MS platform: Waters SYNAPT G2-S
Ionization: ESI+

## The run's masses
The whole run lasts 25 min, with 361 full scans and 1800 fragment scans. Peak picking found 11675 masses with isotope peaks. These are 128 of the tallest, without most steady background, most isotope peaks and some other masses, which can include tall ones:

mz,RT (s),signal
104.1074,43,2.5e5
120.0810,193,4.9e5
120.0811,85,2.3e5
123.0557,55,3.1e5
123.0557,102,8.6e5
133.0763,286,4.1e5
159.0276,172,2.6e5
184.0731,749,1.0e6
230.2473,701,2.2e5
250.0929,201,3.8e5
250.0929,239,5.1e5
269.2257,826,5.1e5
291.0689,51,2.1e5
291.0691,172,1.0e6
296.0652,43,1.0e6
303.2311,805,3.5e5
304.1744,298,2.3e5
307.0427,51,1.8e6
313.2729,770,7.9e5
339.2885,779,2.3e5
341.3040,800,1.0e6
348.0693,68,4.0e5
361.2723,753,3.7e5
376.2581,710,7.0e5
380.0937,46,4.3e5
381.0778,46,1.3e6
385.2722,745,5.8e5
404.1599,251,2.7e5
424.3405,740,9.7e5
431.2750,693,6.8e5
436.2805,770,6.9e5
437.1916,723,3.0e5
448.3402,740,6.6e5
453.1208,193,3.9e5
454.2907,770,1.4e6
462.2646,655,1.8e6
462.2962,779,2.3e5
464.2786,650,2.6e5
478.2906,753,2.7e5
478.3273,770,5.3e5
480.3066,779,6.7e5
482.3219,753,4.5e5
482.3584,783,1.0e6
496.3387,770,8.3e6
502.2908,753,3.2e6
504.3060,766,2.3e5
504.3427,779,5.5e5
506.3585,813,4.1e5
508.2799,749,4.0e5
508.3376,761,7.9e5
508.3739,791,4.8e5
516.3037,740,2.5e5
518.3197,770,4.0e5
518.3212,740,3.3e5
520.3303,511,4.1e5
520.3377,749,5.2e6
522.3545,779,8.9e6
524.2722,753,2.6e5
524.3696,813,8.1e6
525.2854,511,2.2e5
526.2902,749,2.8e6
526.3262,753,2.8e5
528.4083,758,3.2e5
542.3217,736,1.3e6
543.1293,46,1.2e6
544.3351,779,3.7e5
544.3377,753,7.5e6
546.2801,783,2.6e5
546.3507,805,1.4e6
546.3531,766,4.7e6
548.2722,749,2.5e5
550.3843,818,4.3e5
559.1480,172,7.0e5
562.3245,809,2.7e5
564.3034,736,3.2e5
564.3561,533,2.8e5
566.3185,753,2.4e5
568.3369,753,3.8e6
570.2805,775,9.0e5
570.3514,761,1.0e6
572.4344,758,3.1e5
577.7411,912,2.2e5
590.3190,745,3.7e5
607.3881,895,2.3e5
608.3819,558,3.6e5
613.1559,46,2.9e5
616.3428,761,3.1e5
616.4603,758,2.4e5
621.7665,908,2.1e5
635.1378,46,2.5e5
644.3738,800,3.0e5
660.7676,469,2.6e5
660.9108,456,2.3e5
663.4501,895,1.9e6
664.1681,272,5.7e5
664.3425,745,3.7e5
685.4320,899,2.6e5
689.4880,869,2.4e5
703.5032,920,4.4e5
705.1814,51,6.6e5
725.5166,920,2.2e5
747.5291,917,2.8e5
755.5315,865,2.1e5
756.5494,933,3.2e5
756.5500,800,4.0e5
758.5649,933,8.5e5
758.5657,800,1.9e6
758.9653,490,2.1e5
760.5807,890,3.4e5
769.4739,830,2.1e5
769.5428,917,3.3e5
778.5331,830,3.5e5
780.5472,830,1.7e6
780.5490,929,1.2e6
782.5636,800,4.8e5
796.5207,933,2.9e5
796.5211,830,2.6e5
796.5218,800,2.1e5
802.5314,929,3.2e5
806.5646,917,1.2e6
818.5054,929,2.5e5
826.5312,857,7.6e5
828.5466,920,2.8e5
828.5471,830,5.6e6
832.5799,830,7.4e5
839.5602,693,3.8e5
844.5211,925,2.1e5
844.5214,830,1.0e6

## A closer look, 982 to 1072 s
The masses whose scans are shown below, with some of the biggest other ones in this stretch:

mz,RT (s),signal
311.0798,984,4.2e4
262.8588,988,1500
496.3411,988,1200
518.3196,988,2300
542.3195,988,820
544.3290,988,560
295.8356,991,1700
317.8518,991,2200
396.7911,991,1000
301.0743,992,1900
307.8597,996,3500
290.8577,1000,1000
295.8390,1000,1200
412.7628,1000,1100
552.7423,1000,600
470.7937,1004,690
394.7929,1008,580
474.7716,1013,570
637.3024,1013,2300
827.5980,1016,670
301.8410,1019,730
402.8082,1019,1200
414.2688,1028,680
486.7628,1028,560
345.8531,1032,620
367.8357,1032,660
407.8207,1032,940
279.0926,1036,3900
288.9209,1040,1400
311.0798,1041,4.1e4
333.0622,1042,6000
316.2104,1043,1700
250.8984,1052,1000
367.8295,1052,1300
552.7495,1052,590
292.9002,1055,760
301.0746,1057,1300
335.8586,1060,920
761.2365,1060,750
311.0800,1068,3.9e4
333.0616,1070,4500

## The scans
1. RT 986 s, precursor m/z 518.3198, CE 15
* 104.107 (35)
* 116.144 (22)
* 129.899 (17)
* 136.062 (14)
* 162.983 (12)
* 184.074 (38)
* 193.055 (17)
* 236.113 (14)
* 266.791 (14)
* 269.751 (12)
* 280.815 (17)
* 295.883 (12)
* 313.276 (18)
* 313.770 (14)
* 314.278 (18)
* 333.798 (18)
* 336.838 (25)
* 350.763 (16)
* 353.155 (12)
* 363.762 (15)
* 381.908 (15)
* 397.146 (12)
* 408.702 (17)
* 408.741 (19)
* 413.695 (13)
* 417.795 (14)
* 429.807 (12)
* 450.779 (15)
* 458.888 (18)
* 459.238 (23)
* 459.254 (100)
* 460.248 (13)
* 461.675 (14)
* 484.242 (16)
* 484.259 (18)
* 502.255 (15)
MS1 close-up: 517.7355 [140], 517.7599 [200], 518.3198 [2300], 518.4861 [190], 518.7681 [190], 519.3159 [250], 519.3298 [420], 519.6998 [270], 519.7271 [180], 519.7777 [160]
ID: Best ion formula, uncertain: C24H50NNaO7P+. Much of the strong signal is not assigned to this ion. The spectrum may be mixed.

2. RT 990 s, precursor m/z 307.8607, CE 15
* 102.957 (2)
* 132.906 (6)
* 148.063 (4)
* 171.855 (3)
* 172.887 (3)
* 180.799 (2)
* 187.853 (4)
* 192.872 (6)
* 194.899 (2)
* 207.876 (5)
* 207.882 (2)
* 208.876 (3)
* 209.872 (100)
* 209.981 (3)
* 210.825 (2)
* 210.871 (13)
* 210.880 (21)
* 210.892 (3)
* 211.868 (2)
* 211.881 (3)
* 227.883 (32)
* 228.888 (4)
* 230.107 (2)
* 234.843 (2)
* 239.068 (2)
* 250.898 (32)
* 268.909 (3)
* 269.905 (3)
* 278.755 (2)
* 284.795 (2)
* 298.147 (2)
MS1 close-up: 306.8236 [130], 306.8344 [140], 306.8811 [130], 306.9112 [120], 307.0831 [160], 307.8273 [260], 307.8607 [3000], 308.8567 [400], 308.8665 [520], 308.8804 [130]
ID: Likely inorganic or metal-containing ion.

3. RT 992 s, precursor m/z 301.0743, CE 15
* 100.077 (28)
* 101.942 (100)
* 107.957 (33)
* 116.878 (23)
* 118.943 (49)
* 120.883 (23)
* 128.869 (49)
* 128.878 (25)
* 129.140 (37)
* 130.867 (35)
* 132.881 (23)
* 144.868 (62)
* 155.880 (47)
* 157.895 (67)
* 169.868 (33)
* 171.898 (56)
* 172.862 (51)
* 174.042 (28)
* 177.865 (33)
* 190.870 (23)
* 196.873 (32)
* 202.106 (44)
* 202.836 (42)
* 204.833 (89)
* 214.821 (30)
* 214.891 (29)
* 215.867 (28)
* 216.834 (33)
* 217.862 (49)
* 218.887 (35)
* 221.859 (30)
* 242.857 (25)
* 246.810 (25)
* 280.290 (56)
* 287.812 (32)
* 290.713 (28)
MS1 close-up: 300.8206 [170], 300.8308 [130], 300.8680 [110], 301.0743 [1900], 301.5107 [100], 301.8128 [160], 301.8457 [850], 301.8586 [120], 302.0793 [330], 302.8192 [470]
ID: Composition C18H15NaOP+; not identified further. Another ion of the same compound would help confirm this. Much of the strong signal is not assigned to this ion.

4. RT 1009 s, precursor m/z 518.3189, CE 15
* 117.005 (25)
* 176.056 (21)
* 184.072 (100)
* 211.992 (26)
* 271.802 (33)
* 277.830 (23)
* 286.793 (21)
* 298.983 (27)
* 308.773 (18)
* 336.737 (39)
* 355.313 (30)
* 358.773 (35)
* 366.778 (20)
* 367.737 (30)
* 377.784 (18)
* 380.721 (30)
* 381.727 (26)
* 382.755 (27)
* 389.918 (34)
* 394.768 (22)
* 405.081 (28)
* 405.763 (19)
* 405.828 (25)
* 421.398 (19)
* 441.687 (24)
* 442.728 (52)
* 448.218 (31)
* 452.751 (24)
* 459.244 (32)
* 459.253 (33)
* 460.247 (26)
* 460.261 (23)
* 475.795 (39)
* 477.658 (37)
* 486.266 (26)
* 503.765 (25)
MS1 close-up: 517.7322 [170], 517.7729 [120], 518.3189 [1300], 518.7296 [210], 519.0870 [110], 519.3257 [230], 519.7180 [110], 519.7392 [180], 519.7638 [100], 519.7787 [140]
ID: Best ion formula, uncertain: C24H50NNaO7P+. A better scan would help confirm this. Much of the strong signal is not assigned to this ion. The spectrum may be mixed.

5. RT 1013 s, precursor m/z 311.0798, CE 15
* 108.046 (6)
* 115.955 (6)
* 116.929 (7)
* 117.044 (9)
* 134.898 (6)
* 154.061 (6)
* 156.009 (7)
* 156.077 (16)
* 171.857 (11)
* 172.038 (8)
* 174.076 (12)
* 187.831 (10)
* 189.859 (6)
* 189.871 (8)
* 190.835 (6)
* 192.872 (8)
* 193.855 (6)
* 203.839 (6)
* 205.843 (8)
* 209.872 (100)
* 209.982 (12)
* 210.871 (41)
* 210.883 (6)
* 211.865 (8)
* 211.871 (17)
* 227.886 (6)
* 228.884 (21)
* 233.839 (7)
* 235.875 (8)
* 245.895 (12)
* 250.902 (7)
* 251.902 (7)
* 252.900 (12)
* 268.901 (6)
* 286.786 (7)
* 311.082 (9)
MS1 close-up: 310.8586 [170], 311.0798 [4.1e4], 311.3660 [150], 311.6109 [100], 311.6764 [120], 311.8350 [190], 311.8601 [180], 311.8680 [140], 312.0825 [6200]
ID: Best ion formula, uncertain: C12H15N4O4S+. This spectrum alone may not be enough to confirm it. Much of the strong signal is not assigned to this ion.

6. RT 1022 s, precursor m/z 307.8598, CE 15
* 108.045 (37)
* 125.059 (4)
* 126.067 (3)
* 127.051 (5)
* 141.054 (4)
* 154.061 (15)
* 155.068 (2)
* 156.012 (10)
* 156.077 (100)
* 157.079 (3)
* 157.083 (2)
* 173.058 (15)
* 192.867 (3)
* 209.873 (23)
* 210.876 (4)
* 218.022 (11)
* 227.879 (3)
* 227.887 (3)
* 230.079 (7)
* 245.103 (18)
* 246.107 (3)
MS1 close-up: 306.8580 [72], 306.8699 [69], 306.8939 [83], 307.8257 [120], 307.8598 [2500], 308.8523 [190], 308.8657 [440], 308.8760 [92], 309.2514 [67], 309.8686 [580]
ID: Likely inorganic or metal-containing ion. A better scan would help confirm this.

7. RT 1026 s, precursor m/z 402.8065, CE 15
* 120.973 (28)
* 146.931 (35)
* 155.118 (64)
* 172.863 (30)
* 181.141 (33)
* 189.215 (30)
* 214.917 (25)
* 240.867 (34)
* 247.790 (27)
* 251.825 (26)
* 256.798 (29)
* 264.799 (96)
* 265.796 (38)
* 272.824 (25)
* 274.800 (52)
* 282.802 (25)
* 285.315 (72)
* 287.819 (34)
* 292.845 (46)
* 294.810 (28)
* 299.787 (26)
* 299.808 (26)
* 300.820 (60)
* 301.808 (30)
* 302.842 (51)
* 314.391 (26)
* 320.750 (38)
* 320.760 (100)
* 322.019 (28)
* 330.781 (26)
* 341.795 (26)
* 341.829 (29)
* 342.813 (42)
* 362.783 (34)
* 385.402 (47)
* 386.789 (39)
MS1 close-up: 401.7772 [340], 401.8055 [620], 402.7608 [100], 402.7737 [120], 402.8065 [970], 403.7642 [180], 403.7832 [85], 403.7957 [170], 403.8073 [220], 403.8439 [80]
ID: By mass alone: 155.118 C8H15N2O+.

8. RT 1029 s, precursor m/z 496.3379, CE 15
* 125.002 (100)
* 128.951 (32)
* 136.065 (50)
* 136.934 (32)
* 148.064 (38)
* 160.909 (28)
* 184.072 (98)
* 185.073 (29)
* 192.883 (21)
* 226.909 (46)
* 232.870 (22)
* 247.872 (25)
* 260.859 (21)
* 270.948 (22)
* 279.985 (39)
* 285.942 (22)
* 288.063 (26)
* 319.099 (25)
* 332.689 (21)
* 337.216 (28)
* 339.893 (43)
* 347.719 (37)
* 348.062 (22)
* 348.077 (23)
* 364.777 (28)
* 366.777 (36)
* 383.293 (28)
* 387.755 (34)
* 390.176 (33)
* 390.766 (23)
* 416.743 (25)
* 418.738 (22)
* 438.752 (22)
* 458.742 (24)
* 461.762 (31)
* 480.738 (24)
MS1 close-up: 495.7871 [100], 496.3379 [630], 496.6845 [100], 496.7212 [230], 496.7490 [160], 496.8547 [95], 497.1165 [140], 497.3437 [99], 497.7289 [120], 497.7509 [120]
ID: Best ion formula, uncertain: C24H51NO7P+. Much of the strong signal is not assigned to this ion. The spectrum may be mixed.

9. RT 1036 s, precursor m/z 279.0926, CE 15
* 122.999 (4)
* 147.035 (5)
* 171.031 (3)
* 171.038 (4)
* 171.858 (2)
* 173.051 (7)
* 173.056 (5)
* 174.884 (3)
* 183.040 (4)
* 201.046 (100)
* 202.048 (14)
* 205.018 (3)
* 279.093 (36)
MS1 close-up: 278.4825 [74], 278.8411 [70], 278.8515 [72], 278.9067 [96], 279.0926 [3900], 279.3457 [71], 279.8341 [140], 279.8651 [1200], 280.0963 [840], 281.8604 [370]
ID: Composition C18H16OP+; not identified further. A better scan would help confirm this.

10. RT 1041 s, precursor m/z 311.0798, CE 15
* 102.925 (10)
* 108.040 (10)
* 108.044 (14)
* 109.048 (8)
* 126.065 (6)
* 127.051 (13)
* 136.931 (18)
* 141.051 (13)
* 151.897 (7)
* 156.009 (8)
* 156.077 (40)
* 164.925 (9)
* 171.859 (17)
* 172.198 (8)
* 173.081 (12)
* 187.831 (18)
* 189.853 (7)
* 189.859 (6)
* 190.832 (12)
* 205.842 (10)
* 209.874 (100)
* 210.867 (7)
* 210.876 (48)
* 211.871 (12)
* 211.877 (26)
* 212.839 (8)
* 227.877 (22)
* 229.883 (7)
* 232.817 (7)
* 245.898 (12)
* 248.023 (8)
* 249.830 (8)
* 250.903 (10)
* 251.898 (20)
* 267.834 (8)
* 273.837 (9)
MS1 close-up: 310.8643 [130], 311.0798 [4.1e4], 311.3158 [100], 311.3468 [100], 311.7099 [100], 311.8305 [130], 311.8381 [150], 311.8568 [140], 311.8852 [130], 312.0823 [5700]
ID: Best ion formula, uncertain: C12H15N4O4S+. Much of the strong signal is not assigned to this ion.

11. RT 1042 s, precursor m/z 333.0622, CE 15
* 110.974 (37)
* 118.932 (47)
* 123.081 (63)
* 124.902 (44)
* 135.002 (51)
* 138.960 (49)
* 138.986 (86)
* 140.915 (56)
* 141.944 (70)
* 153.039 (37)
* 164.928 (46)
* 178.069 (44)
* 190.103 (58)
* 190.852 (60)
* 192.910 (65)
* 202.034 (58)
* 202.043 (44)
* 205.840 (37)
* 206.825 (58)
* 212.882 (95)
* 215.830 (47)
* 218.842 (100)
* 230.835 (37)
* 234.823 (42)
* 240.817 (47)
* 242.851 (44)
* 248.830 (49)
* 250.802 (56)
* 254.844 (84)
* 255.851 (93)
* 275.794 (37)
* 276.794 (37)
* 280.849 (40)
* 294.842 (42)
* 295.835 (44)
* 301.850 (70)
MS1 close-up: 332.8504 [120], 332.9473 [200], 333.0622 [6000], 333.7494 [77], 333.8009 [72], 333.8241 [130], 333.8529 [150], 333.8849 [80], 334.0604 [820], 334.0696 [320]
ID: Best ion formula, uncertain: C12H14N4NaO4S+. Another ion of the same compound would help confirm this. Much of the strong signal is not assigned to this ion.

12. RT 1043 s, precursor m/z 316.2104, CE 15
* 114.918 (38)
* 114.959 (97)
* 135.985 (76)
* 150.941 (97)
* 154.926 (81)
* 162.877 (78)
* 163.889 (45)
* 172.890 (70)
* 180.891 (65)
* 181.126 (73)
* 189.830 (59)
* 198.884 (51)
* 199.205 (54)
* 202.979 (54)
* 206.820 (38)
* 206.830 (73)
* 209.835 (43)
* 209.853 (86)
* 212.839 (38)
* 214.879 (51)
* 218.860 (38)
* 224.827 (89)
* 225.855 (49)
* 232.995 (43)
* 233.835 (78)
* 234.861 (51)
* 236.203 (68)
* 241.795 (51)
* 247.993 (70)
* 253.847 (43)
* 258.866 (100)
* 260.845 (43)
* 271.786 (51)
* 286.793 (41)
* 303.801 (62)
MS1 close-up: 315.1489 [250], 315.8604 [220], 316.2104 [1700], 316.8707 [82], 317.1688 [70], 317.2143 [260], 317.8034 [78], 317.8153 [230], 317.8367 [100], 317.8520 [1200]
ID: Best ion formula, uncertain: C16H30NO5+. Much of the strong signal is not assigned to this ion.

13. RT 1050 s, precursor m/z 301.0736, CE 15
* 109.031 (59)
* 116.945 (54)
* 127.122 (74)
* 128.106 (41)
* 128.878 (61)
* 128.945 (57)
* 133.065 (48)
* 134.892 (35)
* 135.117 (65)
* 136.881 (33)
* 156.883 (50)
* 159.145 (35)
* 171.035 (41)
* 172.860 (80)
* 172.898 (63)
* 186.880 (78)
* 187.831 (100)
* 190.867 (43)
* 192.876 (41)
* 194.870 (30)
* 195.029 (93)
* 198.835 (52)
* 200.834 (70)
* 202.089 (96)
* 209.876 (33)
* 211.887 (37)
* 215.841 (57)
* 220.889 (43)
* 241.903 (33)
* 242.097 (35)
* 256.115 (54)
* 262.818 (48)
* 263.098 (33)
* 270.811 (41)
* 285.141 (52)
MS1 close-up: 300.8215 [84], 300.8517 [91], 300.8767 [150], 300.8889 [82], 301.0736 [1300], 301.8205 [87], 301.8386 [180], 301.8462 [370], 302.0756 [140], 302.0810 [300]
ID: Composition C18H15NaOP+; not identified further. Another ion of the same compound would help confirm this. Much of the strong signal is not assigned to this ion.

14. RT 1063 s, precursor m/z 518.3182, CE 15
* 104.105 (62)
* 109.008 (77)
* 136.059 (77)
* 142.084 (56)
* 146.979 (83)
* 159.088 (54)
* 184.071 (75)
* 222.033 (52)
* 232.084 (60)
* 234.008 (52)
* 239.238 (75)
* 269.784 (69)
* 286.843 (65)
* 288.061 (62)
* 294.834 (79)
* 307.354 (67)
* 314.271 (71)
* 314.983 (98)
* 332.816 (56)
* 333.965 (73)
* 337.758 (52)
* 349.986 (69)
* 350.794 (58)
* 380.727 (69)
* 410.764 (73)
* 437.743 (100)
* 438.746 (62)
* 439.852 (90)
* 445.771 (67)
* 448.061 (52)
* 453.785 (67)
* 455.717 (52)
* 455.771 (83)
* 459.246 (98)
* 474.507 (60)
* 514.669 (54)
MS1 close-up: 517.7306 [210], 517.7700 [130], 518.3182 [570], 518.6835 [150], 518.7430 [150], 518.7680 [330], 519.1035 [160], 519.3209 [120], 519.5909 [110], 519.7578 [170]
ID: Best ion formula, uncertain: C24H50NNaO7P+. A better scan would help confirm this. Much of the strong signal is not assigned to this ion. The spectrum may be mixed.

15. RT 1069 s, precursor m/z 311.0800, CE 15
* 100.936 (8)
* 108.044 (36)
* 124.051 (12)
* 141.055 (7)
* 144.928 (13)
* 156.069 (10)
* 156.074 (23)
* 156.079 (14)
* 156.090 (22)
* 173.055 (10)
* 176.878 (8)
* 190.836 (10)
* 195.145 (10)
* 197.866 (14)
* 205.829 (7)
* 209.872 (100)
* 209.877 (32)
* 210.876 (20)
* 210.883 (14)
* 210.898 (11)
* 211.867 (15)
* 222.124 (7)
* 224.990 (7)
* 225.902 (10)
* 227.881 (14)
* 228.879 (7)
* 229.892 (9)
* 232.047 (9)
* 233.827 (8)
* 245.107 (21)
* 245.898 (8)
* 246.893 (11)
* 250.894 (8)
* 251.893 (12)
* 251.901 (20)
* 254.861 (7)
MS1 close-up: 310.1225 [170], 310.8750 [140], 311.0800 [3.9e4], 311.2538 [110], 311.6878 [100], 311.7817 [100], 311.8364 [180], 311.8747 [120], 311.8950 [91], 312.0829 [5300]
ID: Best ion formula, uncertain: C12H15N4O4S+. A better scan would help confirm this. Much of the strong signal is not assigned to this ion.

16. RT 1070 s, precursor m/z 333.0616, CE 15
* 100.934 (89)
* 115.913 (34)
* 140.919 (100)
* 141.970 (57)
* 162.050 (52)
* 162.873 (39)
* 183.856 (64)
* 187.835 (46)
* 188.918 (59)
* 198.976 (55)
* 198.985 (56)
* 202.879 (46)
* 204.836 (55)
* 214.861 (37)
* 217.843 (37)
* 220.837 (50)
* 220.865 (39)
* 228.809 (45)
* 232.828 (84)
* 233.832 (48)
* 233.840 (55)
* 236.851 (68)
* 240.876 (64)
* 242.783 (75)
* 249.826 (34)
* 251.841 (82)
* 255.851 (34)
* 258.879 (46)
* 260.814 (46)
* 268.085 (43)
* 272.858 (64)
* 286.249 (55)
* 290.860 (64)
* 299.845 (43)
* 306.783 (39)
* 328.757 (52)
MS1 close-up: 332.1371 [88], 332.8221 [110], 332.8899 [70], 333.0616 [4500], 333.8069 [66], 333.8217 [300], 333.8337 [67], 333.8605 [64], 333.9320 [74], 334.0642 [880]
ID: Best ion formula, uncertain: C12H14N4NaO4S+. Another ion of the same compound would help confirm this. Much of the strong signal is not assigned to this ion.

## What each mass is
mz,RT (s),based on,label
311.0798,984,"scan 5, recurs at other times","tentatively C12H15N4O4S+ (the spectrum may be mixed) (perhaps background, or a peak's tail)"
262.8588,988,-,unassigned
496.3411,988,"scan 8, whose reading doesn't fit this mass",unassigned
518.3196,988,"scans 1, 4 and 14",tentatively C24H50NNaO7P+ (the spectrum may be mixed)
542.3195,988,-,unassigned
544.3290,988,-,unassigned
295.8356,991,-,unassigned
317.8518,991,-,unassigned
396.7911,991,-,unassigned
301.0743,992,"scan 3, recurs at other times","probably C18H15NaOP+ (the spectrum may be mixed) (perhaps background, or a peak's tail)"
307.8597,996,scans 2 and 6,probably an inorganic or metal-containing ion
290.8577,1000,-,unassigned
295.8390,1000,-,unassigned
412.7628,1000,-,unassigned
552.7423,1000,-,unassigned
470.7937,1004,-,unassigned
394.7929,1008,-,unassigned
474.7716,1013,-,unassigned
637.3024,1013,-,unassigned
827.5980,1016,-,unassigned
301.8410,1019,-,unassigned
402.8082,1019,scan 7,unassigned
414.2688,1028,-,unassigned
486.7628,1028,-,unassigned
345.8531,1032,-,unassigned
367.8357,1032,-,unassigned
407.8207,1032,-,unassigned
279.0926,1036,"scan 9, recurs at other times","probably C18H16OP+ (perhaps background, or a peak's tail)"
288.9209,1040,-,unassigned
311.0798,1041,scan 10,tentatively C12H15N4O4S+ (the spectrum may be mixed)
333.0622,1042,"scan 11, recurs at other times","tentatively C12H14N4NaO4S+ (the spectrum may be mixed) (perhaps background, or a peak's tail)"
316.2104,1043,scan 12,tentatively C16H30NO5+ (the spectrum may be mixed)
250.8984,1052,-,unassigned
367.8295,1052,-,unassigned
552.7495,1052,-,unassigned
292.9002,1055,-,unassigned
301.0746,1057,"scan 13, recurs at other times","probably C18H15NaOP+ (the spectrum may be mixed) (perhaps background, or a peak's tail)"
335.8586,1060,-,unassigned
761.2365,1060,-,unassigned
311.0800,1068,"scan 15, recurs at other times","tentatively C12H15N4O4S+ (the spectrum may be mixed) (perhaps background, or a peak's tail)"
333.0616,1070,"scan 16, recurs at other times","tentatively C12H14N4NaO4S+ (the spectrum may be mixed) (perhaps background, or a peak's tail)"